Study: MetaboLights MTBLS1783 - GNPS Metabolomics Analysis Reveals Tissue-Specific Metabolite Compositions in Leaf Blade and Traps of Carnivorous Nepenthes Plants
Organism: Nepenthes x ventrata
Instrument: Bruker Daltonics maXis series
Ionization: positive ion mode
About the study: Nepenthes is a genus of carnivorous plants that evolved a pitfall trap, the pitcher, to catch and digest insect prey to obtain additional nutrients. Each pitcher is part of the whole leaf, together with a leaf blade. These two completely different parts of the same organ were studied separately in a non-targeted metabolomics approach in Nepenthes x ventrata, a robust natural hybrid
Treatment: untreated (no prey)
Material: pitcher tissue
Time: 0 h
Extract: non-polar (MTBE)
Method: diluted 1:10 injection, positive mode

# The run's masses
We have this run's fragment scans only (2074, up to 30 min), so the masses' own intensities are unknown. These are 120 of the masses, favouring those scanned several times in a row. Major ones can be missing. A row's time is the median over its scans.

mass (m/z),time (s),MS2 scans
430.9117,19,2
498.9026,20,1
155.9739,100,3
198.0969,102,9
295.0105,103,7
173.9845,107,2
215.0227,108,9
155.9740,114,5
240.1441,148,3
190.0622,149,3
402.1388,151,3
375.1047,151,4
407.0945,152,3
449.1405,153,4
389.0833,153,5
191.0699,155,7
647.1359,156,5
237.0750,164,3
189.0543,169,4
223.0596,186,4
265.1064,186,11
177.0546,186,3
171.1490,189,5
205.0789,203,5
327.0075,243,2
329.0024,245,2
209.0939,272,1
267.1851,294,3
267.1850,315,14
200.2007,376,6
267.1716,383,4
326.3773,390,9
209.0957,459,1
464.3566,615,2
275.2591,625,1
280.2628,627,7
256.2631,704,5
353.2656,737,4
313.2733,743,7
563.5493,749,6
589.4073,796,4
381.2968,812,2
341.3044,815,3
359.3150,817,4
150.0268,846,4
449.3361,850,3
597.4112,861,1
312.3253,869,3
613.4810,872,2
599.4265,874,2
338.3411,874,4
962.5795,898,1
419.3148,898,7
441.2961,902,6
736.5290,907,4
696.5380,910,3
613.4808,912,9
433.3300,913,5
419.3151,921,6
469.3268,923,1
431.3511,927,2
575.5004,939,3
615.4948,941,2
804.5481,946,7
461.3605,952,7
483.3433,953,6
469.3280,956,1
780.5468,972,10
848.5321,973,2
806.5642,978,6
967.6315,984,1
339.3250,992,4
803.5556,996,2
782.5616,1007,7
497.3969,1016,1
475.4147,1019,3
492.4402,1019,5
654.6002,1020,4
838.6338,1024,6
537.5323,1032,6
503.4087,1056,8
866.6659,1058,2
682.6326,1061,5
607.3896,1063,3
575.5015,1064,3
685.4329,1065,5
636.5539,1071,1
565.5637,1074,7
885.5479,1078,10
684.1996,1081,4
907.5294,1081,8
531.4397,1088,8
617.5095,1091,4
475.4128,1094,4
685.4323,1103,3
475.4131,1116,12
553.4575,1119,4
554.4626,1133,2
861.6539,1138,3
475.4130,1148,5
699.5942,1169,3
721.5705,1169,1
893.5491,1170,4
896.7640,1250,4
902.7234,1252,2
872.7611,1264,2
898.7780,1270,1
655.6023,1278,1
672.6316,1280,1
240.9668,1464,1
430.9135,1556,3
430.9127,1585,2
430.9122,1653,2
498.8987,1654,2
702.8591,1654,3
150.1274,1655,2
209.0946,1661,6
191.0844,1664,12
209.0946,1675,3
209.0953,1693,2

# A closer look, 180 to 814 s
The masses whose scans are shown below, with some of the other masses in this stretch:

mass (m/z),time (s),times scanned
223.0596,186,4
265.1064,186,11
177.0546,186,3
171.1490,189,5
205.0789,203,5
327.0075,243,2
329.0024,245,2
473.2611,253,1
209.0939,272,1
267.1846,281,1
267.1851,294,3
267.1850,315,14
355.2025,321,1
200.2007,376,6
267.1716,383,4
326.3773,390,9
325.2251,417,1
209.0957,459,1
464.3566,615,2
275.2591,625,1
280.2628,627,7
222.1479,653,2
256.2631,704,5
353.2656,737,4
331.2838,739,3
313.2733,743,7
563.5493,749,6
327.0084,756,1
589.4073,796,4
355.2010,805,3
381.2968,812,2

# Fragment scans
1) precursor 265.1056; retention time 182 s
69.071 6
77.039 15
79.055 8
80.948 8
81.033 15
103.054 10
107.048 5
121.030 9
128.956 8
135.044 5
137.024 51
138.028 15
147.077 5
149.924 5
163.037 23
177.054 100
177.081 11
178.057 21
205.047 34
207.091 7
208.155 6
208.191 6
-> Ion formula probably C14H17O5+. This scan alone may not settle the call. (p = 0.77).
Assigned peaks: 77.039 C6H5+ (C8H12O5 lost); 79.055 C6H7+ (C8H10O5 lost); 81.033 C5H5O+ (C9H12O4 lost); 103.054 C8H7+ (C6H10O5 lost); 107.048 C7H7O+ (C7H10O4 lost); 135.044 C8H7O2+ (C6H10O3 lost); 137.024 C7H5O3+ (C7H12O2 lost); 177.054 C10H9O3+ (C4H8O2 lost)

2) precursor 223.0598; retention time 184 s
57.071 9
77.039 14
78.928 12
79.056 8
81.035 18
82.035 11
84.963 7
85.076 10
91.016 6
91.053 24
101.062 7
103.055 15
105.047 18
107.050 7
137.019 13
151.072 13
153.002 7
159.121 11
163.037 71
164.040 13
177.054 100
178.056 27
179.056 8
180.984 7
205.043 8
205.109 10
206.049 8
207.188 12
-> Composition C11H11O5+; not identified further. This scan alone may not settle the call.

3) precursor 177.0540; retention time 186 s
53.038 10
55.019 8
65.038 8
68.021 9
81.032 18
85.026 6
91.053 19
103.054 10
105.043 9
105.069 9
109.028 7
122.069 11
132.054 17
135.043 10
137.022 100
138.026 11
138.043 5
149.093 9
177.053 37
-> Likely formula C10H8O3 ([M+H]+, ion C10H9O3+). Much of the strong signal is not assigned to this ion.

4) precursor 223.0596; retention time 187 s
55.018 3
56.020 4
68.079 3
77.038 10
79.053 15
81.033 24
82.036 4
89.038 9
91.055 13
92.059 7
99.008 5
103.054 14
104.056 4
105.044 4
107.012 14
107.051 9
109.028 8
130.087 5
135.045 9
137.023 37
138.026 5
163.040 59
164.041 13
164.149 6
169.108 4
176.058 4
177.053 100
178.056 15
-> Composition C11H11O5+; not identified further. This scan alone may not settle the call. (p = 0.96).
Assigned peaks: 77.038 C6H5+ (C5H6O5 lost); 81.033 C5H5O+ (C6H6O4 lost); 89.038 C7H5+ (C4H6O5 lost); 99.008 C4H3O3+ (C7H8O2 lost); 103.054 C8H7+ (C3H4O5 lost); 109.028 C6H5O2+ (C5H6O3 lost); 137.023 C7H5O3+ (C4H6O2 lost); 163.040 C9H7O3+ (C2H4O2 lost)

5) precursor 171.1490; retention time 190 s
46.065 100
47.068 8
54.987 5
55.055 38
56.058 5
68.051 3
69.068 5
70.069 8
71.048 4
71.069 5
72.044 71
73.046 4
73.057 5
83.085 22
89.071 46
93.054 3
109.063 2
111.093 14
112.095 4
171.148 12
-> C9H18N2O, seen as [M+H]+; assigned to 3-Cyclohexyl-1,1-dimethylurea, CN(C)C(=O)NC1CCCCC1. (p = 0.90).
Assigned peaks: 46.065 C2H8N+ (C7H11NO lost); 55.055 C4H7+ (C5H12N2O lost); 72.044 C3H6NO+ (C6H13N lost); 83.085 C6H11+ (piece *C1CCCCC1); 89.071 C3H9N2O+ (C6H10 lost); 171.148 precursor
Structure candidates for C9H18N2O [M+H]+, most likely first: 3-Cyclohexyl-1,1-dimethylurea, CN(C)C(=O)NC1CCCCC1, p=90%; not listed, p=10%

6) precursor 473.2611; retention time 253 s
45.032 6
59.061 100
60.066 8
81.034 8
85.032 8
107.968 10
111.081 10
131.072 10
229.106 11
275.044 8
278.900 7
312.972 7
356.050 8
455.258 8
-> Small ions: 81.034 C5H5O+, 59.061 C2H7N2+.

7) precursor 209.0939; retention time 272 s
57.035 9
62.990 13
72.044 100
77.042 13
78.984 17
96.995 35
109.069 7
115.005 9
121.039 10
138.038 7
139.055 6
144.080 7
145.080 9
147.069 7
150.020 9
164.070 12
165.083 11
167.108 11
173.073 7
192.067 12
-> Likely formula C7H16N2O3S ([M+H]+, ion C7H17N2O3S+). This scan alone may not settle the call. (p = 0.86).
Assigned peaks: 62.990 CH3OS+ (C6H14N2O2 lost); 72.044 C3H6NO+ (C4H11NO2S lost); 77.042 C3H9S+ (C4H8N2O3 lost); 78.984 CH3O2S+ (C6H14N2O lost); 96.995 CH5O3S+ (C6H12N2 lost); 145.080 C6H13N2S+ (CH2O2 + H2O lost)

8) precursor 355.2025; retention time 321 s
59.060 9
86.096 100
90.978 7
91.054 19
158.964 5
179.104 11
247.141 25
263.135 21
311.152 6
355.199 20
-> Ion formula probably C21H27N2O3+. This scan alone may not settle the call. (p = 0.84).
Assigned peaks: 59.060 C2H7N2+; 86.096 C5H12N+; 91.054 C7H7+; 355.199 precursor

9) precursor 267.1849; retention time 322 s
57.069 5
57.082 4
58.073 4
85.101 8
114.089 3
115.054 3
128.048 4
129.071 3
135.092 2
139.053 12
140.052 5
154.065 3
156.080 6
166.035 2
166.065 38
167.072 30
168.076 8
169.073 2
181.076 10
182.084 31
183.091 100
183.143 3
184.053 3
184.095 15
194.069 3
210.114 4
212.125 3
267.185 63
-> Likely formula C18H22N2 ([M+H]+, ion C18H23N2+). (p = 0.92).
Assigned peaks: 85.101 C6H13+ (C12H10N2 lost); 139.053 C11H7+ (C7H16N2 lost); 156.080 C11H10N+ (C7H13N lost); 166.065 C12H8N+ (C6H15N lost); 167.072 C12H9N+•; 181.076 C12H9N2+ (C6H14 lost); 182.084 C12H10N2+•; 183.091 C12H11N2+ (C6H12 lost); 267.185 precursor

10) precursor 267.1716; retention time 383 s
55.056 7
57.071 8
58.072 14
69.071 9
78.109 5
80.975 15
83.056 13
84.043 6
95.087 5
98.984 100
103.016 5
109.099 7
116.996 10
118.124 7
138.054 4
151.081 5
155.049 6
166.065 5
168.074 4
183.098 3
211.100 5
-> Likely formula C12H27O4P ([M+H]+, ion C12H28O4P+). (p = 0.94). Likely class: Organic phosphoric acids and derivatives.
Assigned peaks: 57.071 C4H9+; 98.984 H4O4P+ (C12H24 lost)
Structure candidates for C12H27O4P [M+H]+, most likely first: Tributyl phosphate, CCCCOP(=O)(OCCCC)OCCCC, p=39%; Triisobutyl phosphate, CC(C)COP(=O)(OCC(C)C)OCC(C)C, p=12%; not listed, p=49%

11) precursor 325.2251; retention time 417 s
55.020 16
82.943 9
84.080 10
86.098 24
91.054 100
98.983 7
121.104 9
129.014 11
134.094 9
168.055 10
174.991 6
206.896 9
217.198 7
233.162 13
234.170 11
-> Small ions: 91.054 C7H7+, 84.080 C5H10N+. Often a marker: 91.054 (benzyl or tropylium); isomers are possible. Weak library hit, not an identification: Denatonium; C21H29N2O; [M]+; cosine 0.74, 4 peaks.

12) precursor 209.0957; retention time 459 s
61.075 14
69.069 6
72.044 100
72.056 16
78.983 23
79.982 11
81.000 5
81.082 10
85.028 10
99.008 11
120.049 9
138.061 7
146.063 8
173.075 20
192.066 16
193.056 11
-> Ion formula probably C7H17N2O3S+. The call may need more than this one scan. (p = 0.68).
Assigned peaks: 61.075 C2H9N2+ (C5H8O3S lost); 69.069 C5H9+ (C2H8N2O3S lost); 72.044 C3H6NO+ (C4H11NO2S lost); 81.000 CH5O2S+ (C6H12N2O lost); 85.028 C4H5O2+; 99.008 C4H3O3+; 146.063 C6H12NOS+ (CH5NO2 lost)

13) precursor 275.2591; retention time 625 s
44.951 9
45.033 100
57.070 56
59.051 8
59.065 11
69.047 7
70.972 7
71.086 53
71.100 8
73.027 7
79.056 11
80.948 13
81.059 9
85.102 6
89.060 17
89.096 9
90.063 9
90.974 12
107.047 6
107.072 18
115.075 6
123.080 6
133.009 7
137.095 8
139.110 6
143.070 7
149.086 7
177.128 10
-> Small ions: 89.096 C5H13O+, 89.060 C4H9O2+, 71.086 C5H11+, 57.070 C4H9+, 45.033 C2H5O+. Often a marker: 89.060 (polyethylene glycol unit); isomers are possible.

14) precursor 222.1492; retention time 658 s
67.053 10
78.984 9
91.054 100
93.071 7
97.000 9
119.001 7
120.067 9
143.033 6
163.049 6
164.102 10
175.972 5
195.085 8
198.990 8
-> Composition C13H20NO2+; not identified further. This scan alone may not settle the call. (p = 0.90).
Assigned peaks: 67.053 C5H7+ (C8H13NO2 lost); 91.054 C7H7+ (C6H13NO2 lost); 93.071 C7H9+ (C6H11NO2 lost)

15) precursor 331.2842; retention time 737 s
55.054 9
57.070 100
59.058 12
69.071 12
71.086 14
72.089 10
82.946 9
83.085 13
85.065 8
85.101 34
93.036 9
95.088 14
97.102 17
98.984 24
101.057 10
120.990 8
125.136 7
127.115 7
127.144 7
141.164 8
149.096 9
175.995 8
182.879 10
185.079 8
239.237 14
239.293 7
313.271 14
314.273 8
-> A weak lead: MG 16:0, C19H38O4, [M+H]+. (p = 0.67).
Assigned peaks: 55.054 C4H7+; 57.070 C4H9+; 71.086 C5H11+; 83.085 C6H11+; 85.065 C5H9O+; 85.101 C6H13+; 141.164 C10H21+ (C9H18O4 lost); 149.096 C10H13O+; 239.237 C16H31O+ (C3H8O3 lost)

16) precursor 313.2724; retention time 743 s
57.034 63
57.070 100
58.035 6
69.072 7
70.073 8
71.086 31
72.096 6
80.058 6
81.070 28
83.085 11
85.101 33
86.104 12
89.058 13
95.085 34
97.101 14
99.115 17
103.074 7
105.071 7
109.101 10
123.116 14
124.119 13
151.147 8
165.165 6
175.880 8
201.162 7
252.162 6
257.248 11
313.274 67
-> Elutes with scan 15, and together they fit one molecule, C19H38O4, as [M+H]+ there and [M+H-H2O]+ here. So this ion is probably C19H37O3+.
Assigned peaks: 57.034 C3H5O+; 57.070 C4H9+; 71.086 C5H11+; 81.070 C6H9+; 83.085 C6H11+; 85.101 C6H13+; 95.085 C7H11+; 97.101 C7H13+; 109.101 C8H13+; 123.116 C9H15+ (C10H22O3 lost); 151.147 C11H19+ (C8H18O3 lost); 257.248 C16H33O2+ (C3H4O lost); 313.274 precursor

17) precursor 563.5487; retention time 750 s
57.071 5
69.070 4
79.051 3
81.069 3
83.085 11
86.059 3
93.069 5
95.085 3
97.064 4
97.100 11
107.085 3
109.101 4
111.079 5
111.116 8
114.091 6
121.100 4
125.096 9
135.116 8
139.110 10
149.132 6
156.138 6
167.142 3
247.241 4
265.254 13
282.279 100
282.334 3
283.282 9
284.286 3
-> Composition C36H71N2O2+; not identified further. (p = 1.00). Likely class: Fatty Acyls.
Assigned peaks: 83.085 C6H11+; 93.069 C7H9+; 97.100 C7H13+; 111.116 C8H15+; 114.091 C6H12NO+; 121.100 C9H13+; 125.096 C8H13O+; 135.116 C10H15+; 149.132 C11H17+; 156.138 C9H18NO+; 247.241 C18H31+; 282.279 C18H36NO+

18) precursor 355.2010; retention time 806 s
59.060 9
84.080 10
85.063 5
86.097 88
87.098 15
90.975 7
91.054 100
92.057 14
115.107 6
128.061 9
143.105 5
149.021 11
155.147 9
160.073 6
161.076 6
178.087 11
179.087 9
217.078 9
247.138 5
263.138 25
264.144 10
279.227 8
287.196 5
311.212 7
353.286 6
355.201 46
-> Composition C21H27N2O3+; not identified further. This scan alone may not settle the call. (p = 0.94).
Assigned peaks: 59.060 C2H7N2+; 84.080 C5H10N+; 86.097 C5H12N+; 91.054 C7H7+; 263.138 C14H19N2O3+ (C7H8 lost); 311.212 C20H27N2O+ (CO2 lost); 355.201 precursor

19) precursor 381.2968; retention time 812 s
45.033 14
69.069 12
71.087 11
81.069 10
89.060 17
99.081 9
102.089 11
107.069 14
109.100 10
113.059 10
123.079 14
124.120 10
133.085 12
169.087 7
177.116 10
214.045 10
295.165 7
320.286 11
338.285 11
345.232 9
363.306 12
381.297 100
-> Composition C21H42NaO4+; not identified further. This ion alone may not settle the call.

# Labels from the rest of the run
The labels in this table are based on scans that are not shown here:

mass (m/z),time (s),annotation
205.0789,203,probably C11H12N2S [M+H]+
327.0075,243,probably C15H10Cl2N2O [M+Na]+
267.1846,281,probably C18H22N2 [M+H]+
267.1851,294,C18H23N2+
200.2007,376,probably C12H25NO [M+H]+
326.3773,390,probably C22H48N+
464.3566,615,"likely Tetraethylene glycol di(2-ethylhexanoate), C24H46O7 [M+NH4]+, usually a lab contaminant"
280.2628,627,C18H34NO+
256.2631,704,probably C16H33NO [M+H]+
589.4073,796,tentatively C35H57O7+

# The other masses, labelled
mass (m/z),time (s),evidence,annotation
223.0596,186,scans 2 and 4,probably C11H11O5+
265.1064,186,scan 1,tentatively C14H17O5+
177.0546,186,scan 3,probably C10H8O3 [M+H]+ (the spectrum may be mixed)
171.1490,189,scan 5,"3-Cyclohexyl-1,1-dimethylurea, C9H18N2O [M+H]+"
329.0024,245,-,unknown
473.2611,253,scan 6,unknown
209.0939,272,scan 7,probably C7H16N2O3S [M+H]+
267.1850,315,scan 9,probably C18H22N2 [M+H]+
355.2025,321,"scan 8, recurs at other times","tentatively C21H27N2O3+ (perhaps background, or a peak's tail)"
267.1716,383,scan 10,probably C12H27O4P [M+H]+
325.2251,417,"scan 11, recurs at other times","unknown (perhaps background, or a peak's tail)"
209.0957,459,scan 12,tentatively C7H17N2O3S+
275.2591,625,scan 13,unknown
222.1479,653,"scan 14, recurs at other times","probably C13H20NO2+ (perhaps background, or a peak's tail)"
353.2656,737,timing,probably [M+Na]+ of the molecule that gives 331.2838 (tentatively MG 16:0)
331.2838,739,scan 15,"tentatively MG 16:0, C19H38O4 [M+H]+"
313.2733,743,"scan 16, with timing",probably [M+H-H2O]+ of the molecule that gives 331.2838 (tentatively MG 16:0)
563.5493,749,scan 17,C36H71N2O2+
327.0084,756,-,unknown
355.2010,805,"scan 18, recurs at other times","probably C21H27N2O3+ (perhaps background, or a peak's tail)"
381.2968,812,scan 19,probably C21H42NaO4+

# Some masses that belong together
- At 739 s, 3 masses probably come from one molecule, tentatively MG 16:0 (C19H38O4): 331.2838 [M+H]+, 353.2656 [M+Na]+ and 313.2733 [M+H-H2O]+.